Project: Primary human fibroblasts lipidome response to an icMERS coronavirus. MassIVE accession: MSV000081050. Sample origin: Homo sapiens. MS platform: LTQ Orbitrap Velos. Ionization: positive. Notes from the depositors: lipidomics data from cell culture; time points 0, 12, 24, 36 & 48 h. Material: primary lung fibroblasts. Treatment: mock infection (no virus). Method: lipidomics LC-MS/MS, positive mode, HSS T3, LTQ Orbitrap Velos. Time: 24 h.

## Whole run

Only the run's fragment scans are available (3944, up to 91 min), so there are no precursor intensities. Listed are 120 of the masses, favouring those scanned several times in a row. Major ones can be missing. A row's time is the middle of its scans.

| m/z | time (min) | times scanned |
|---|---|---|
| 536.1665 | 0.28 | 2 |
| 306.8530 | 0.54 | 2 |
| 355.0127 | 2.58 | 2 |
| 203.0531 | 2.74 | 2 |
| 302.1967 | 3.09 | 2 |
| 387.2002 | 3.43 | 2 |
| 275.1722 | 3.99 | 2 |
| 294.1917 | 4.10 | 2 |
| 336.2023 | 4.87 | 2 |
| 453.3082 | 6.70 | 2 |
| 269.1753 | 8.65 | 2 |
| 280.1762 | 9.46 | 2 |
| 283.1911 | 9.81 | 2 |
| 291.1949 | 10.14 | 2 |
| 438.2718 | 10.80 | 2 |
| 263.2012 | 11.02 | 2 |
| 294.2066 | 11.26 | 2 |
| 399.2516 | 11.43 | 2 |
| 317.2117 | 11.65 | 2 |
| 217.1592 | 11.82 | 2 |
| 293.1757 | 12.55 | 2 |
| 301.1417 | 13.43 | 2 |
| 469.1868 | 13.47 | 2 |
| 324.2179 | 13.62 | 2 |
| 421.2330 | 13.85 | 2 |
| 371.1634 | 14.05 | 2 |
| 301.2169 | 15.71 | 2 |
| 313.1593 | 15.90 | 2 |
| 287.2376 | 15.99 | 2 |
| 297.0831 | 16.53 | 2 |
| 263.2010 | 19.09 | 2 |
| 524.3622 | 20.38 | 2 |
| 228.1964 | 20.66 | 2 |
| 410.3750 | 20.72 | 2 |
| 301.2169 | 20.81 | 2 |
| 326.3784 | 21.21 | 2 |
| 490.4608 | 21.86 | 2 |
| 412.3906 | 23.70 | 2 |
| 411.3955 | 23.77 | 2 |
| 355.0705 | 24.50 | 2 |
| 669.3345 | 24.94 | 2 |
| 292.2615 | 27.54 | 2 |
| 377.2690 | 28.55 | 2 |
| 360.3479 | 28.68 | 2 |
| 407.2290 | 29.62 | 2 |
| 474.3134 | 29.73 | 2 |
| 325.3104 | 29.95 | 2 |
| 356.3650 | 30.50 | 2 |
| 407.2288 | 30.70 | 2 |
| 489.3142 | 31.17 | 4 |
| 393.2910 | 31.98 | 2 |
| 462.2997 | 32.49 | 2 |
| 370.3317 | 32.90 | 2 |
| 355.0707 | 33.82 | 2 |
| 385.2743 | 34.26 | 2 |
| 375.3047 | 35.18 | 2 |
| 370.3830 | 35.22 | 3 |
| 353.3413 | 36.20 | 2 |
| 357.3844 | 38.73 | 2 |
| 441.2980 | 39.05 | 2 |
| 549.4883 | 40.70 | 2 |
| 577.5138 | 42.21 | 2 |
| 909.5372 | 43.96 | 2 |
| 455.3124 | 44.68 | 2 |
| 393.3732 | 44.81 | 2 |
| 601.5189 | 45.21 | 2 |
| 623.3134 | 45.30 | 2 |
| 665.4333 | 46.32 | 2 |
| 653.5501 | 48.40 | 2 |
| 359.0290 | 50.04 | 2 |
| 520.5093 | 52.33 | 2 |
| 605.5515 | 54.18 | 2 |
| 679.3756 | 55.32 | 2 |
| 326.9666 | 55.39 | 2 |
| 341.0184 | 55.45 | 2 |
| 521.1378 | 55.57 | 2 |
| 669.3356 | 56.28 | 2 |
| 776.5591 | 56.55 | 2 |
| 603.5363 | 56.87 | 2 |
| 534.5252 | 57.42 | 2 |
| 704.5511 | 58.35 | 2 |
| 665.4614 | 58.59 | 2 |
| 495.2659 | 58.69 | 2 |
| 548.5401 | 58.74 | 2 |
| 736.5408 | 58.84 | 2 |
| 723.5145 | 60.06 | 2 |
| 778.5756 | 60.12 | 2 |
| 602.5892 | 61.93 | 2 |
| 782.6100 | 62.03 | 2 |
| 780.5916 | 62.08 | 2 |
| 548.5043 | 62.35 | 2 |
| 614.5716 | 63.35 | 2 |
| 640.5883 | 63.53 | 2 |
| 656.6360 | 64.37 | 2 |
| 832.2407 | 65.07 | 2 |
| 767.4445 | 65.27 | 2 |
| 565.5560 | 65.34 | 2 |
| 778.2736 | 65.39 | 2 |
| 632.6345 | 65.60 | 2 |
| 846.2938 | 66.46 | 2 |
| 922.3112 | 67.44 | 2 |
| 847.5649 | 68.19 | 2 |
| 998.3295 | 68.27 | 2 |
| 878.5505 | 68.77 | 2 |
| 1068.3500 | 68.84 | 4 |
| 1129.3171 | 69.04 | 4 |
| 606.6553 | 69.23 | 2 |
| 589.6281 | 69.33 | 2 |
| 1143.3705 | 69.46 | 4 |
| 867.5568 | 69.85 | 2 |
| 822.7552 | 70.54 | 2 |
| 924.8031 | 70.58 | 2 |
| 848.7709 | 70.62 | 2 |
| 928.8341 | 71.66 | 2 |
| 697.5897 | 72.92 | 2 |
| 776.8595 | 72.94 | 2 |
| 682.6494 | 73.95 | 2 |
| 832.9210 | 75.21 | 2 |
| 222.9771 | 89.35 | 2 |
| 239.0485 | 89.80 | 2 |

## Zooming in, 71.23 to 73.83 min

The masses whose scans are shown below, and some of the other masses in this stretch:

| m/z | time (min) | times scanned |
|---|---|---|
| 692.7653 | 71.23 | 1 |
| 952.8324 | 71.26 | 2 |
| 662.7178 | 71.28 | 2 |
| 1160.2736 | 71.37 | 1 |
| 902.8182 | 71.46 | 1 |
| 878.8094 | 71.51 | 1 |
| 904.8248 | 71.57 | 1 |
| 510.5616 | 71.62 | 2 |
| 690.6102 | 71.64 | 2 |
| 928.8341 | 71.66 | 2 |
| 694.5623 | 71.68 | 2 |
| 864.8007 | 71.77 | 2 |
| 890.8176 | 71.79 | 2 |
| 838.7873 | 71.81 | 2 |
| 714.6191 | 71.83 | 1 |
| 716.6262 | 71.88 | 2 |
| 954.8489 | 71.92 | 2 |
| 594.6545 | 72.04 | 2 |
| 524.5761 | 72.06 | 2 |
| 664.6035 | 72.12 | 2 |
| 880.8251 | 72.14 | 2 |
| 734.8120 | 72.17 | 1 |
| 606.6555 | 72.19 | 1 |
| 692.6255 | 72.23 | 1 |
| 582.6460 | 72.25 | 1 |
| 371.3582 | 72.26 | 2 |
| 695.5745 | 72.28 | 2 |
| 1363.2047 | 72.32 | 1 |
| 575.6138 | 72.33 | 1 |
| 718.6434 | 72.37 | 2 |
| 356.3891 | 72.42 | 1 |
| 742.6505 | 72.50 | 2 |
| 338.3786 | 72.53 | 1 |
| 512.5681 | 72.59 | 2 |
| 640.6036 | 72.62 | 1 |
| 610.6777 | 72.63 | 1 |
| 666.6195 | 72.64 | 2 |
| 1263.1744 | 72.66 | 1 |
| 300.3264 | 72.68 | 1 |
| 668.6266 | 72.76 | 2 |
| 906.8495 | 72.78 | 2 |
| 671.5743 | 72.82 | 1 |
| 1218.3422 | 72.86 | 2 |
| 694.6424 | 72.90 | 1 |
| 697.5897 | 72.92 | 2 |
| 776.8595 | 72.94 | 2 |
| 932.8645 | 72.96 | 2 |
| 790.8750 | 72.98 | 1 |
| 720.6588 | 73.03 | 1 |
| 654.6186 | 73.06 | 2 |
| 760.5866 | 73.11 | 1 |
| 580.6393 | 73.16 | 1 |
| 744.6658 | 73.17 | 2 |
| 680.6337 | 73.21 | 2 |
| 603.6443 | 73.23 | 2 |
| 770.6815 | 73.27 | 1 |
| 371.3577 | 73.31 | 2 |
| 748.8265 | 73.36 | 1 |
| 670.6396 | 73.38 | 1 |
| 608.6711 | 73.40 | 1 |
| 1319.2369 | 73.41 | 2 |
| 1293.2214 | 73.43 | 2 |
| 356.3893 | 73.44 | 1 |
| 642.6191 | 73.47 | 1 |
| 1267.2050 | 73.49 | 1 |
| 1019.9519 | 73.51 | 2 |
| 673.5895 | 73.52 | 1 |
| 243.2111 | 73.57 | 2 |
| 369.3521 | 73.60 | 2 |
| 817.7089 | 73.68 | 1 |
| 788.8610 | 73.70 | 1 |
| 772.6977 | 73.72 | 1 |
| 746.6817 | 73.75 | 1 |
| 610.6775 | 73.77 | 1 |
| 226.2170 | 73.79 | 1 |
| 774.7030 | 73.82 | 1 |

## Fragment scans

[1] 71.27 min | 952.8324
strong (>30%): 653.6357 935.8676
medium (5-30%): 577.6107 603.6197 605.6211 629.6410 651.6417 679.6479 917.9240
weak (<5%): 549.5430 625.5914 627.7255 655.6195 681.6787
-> Tentative composition C61H110NO6+. A better scan would help confirm this.

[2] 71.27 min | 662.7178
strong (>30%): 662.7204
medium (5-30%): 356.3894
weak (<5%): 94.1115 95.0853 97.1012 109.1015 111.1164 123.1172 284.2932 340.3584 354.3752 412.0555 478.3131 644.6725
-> Ranked ion formulas (unconfirmed): C45H92NO+, score 0.69. Assuming C45H92NO+: assigned ions: 356.3894 C23H50NO+, 354.3752 C23H48NO+, 340.3584 C22H46NO+, 123.1172 C9H15+, 111.1164 C8H15+, 109.1015 C8H13+, 97.1012 C7H13+, 95.0853 C7H11+. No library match.

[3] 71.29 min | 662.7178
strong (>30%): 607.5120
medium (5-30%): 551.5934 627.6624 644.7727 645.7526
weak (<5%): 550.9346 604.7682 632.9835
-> Reads as inorganic or metal-containing ion. Estimated probability 0.65.

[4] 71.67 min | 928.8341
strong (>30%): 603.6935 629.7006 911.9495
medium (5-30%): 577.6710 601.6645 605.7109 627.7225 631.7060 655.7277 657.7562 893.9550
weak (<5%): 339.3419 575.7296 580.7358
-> Tentative composition C59H110NO6+.

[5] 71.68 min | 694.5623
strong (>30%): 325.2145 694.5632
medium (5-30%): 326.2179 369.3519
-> A weak lead: CE 20:5, C47H74O2, [M+Na]+. What was isolated is the M+1 isotope of that ion. Estimated probability 0.56.

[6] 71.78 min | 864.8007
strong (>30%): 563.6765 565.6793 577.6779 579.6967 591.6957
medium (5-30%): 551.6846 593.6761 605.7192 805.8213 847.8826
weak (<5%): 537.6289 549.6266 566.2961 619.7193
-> Tentative composition C54H106NO6+. A better scan would help confirm this.

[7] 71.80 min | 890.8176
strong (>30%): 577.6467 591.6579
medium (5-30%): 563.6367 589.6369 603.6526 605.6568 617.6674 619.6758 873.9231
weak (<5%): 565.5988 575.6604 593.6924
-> Tentative composition C56H108NO6+. A better scan would help confirm this.

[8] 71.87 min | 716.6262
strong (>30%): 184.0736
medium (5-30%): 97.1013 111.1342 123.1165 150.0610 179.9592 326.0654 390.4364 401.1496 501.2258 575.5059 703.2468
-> Fragments with one fitting formula: 123.1165 C9H15+, 97.1013 C7H13+. Formula: undetermined. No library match.

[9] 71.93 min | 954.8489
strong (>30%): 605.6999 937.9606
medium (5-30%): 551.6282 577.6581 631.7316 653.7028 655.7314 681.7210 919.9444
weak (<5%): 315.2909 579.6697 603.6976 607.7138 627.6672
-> Tentative composition C61H112NO6+.

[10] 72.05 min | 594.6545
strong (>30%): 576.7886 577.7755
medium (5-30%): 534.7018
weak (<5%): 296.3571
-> Tentative composition C40H84NO+.

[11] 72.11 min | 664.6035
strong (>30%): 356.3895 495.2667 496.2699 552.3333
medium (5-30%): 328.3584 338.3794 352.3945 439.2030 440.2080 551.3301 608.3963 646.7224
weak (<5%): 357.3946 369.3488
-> Tentative composition C45H78NO2+. A better scan would help confirm this.

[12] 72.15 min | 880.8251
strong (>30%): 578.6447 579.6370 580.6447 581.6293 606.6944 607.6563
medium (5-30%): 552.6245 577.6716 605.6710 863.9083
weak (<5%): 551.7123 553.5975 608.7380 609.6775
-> Tentative composition C55H108NO6+. What was isolated is the M+2 isotope of that ion.

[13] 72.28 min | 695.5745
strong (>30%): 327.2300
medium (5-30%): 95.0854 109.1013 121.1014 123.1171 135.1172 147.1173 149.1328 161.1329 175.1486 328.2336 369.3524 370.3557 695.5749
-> Likely the lipid CE 20:4 (C47H76O2, [M+Na]+). Estimated probability 0.76.
Annotated peaks: m/z 695.5749 precursor; m/z 369.3524 C27H45+; m/z 327.2300 C20H32NaO2+; m/z 175.1486 C13H19+; m/z 161.1329 C12H17+; m/z 149.1328 C11H17+; m/z 147.1173 C11H15+; m/z 135.1172 C10H15+; m/z 123.1171 C9H15+; m/z 121.1014 C9H13+; m/z 109.1013 C8H13+; m/z 95.0854 C7H11+

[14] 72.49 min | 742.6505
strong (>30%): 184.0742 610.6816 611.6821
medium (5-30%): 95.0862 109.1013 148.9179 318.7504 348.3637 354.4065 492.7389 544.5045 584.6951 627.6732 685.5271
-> Fragments with one fitting formula: 109.1013 C8H13+, 95.0862 C7H11+. Formula: undetermined. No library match.

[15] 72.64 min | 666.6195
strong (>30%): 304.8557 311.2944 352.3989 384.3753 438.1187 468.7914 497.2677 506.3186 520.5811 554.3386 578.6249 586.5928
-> Tentative composition C45H80NO2+. A better scan would help confirm this.

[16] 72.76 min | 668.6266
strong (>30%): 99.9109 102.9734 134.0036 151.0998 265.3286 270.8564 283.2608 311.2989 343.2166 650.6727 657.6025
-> Tentative composition C45H80NO2+. What was isolated is the M+2 isotope of that ion.

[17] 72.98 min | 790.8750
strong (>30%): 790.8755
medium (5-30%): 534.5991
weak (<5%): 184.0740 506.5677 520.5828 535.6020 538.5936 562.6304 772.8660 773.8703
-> Tentatively N,N-dioctadecyloctadecan-1-amine oxide, CCCCCCCCCCCCCCCCCC[N+]([O-])(CCCCCCCCCCCCCCCCCC)CCCCCCCCCCCCCCCCCC or a related isomer (C54H111NO, [M+H]+). Estimated probability 0.60.
Annotated peaks: m/z 790.8755 precursor; m/z 772.8660 C54H110N+ loss of H2O; m/z 562.6304 C39H80N+; m/z 538.5936 C36H76NO+; m/z 534.5991 C37H76N+; m/z 520.5828 C36H74N+; m/z 506.5677 C35H72N+

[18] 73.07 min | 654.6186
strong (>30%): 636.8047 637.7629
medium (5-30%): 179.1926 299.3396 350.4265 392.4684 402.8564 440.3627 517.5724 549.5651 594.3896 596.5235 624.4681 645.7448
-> Tentative composition C44H80NO2+. A better scan would help confirm this.

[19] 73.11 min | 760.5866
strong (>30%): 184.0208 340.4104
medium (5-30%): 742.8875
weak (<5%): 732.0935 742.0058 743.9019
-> Tentative composition C42H83NO8P+.

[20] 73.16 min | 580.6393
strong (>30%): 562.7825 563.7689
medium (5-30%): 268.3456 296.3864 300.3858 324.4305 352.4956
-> Composition C39H82NO+; not identified further. A better scan would help confirm this.

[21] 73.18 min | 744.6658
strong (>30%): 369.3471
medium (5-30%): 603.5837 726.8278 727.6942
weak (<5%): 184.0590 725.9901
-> Tentative composition C51H86NO2+. A better scan would help confirm this. Some main peaks are unassigned, so the spectrum may be mixed.

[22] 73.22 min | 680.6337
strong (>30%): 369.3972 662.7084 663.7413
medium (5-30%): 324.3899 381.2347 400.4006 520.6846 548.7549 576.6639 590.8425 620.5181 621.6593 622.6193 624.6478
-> Tentative composition C46H82NO2+. A better scan would help confirm this.

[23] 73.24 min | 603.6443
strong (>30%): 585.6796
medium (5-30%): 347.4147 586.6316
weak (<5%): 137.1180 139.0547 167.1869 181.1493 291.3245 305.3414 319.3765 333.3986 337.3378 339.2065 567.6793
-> Composition C42H83O+; not identified further. A better scan would help confirm this. Some main peaks are unassigned, so the spectrum may be mixed.

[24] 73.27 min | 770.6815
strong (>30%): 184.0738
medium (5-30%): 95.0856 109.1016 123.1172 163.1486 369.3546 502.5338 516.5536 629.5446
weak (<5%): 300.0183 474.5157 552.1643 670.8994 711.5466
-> Fragments with one fitting formula: 163.1486 C12H19+, 123.1172 C9H15+, 109.1016 C8H13+, 95.0856 C7H11+. Formula: undetermined. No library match.

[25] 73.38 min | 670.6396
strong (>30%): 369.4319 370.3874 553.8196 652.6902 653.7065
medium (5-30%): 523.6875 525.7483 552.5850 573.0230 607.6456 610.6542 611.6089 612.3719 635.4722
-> Reads as inorganic or metal-containing ion. Estimated probability 0.65.

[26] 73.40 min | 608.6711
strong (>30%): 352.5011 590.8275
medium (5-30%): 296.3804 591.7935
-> Tentative composition C41H86NO+. A better scan would help confirm this.

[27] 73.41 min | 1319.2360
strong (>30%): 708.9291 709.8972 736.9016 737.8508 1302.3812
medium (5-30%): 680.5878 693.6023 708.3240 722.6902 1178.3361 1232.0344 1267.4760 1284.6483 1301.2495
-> Composition C90H160NO4+; not identified further. Another ion of the same compound would help confirm this. Some main peaks are unassigned, so the spectrum may be mixed.

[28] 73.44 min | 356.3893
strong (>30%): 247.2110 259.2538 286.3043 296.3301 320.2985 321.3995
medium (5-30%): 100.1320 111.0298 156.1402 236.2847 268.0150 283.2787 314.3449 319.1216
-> Tentative composition C23H50NO+. Some main peaks are unassigned, so the spectrum may be mixed.

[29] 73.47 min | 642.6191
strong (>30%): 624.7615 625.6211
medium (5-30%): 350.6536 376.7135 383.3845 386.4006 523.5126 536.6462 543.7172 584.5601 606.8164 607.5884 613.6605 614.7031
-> Tentative composition C43H80NO2+.

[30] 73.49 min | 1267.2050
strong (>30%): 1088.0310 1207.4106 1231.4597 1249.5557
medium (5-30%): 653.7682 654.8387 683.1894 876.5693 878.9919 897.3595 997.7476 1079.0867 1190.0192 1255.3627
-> Tentative composition C86H156NO4+. Another ion of the same compound would help confirm this. Some main peaks are unassigned, so the spectrum may be mixed.

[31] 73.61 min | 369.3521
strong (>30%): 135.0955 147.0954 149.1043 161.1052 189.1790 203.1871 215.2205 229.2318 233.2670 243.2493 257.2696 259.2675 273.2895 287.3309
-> Composition C27H45+; not identified further. A better scan would help confirm this. Some main peaks are unassigned, so the spectrum may be mixed.

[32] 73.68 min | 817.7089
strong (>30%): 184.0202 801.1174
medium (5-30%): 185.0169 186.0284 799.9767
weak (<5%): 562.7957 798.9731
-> Tentative composition C47H96N2O6P+. What was isolated is the M+2 isotope of that ion.

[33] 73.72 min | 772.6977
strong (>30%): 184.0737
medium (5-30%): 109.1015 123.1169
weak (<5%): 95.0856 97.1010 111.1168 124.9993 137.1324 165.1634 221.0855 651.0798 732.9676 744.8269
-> Fragments with one fitting formula: 123.1169 C9H15+, 109.1015 C8H13+. Formula: undetermined. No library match.

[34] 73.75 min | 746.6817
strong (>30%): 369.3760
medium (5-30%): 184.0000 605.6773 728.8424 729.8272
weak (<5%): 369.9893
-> Tentative composition C51H88NO2+. A better scan would help confirm this.

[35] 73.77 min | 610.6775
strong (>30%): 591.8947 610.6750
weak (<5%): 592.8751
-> Reads as inorganic or metal-containing ion. A better scan would help confirm this. Estimated probability 0.78.

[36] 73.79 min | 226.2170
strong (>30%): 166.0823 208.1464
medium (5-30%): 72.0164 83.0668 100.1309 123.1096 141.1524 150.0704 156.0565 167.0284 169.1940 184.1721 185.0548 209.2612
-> Tentative composition C14H28NO+. A better scan would help confirm this. Some main peaks are unassigned, so the spectrum may be mixed.

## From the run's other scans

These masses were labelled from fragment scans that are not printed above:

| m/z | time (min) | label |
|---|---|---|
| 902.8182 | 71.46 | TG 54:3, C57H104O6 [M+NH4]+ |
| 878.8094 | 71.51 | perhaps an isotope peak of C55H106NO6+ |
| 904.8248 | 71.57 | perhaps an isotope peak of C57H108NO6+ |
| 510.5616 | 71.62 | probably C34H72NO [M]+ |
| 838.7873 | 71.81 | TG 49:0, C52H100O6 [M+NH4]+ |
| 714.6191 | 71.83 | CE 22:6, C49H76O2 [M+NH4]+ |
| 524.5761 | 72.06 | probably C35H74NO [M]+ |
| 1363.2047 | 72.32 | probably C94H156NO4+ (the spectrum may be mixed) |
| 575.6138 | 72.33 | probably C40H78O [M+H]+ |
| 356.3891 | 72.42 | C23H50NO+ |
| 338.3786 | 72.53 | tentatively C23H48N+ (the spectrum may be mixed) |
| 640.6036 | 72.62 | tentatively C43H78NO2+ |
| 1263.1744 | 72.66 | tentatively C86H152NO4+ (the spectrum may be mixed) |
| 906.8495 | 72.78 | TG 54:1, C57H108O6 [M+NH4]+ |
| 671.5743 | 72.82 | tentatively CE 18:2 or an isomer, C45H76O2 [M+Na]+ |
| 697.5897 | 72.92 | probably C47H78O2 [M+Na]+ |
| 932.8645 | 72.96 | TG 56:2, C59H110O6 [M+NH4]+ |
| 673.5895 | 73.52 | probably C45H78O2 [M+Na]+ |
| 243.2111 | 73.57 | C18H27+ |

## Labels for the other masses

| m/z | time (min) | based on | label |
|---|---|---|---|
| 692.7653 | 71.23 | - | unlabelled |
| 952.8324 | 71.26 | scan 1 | tentatively C61H110NO6+ |
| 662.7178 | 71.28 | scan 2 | unlabelled |
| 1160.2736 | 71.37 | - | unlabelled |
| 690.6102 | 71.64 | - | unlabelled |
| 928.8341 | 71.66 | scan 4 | tentatively C59H110NO6+ |
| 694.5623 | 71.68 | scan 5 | perhaps an isotope peak of C47H74NaO2+ |
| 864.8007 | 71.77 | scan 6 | tentatively C54H106NO6+ |
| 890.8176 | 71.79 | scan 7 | tentatively C56H108NO6+ |
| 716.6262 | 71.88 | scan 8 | unlabelled |
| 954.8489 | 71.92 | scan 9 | tentatively C61H112NO6+ |
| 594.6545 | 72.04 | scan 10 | tentatively C40H84NO+ |
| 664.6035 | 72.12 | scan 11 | tentatively C45H78NO2+ |
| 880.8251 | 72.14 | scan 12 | perhaps an isotope peak of C55H108NO6+ |
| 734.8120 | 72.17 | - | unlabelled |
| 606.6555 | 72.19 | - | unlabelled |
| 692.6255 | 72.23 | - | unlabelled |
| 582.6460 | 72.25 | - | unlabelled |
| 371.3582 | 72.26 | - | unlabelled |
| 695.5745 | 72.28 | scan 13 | likely CE 20:4, C47H76O2 [M+Na]+ |
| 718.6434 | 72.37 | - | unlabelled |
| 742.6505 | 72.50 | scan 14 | unlabelled |
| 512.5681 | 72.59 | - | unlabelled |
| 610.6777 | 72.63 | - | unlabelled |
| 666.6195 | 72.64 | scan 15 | tentatively C45H80NO2+ |
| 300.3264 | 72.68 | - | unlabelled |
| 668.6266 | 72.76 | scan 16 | perhaps an isotope peak of C45H80NO2+ |
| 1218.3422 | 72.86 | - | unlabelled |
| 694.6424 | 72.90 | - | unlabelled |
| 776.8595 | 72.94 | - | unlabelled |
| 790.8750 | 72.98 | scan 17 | tentatively N,N-dioctadecyloctadecan-1-amine oxide or an isomer, C54H111NO [M+H]+, usually a lab contaminant |
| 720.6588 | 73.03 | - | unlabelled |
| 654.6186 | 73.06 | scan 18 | tentatively C44H80NO2+ |
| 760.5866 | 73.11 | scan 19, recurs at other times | tentatively C42H83NO8P+ (perhaps background, or a peak's tail) |
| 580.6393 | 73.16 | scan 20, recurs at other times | probably C39H82NO+ (perhaps background, or a peak's tail) |
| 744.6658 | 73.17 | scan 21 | tentatively C51H86NO2+ (the spectrum may be mixed) |
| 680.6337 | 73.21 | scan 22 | tentatively C46H82NO2+ |
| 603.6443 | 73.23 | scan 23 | probably C42H83O+ (the spectrum may be mixed) |
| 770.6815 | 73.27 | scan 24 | unlabelled |
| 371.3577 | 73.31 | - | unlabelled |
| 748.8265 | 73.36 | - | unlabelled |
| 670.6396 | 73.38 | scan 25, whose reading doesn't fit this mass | unlabelled |
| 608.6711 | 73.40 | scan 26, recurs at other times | tentatively C41H86NO+ (perhaps background, or a peak's tail) |
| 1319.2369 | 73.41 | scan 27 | probably C90H160NO4+ (the spectrum may be mixed) |
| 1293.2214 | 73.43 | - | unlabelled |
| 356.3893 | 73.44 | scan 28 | tentatively C23H50NO+ (the spectrum may be mixed) |
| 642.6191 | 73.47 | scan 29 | tentatively C43H80NO2+ |
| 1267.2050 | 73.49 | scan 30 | tentatively C86H156NO4+ (the spectrum may be mixed) |
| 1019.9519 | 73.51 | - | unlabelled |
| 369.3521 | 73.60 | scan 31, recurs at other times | probably C27H45+ (the spectrum may be mixed) (perhaps background, or a peak's tail) |
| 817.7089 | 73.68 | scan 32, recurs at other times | perhaps an isotope peak of C47H96N2O6P+ (perhaps background, or a peak's tail) |
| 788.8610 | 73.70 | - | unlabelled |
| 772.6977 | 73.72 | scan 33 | unlabelled |
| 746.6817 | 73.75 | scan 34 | tentatively C51H88NO2+ |
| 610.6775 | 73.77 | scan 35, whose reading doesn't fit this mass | unlabelled |
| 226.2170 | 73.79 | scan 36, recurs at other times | tentatively C14H28NO+ (the spectrum may be mixed) (perhaps background, or a peak's tail) |
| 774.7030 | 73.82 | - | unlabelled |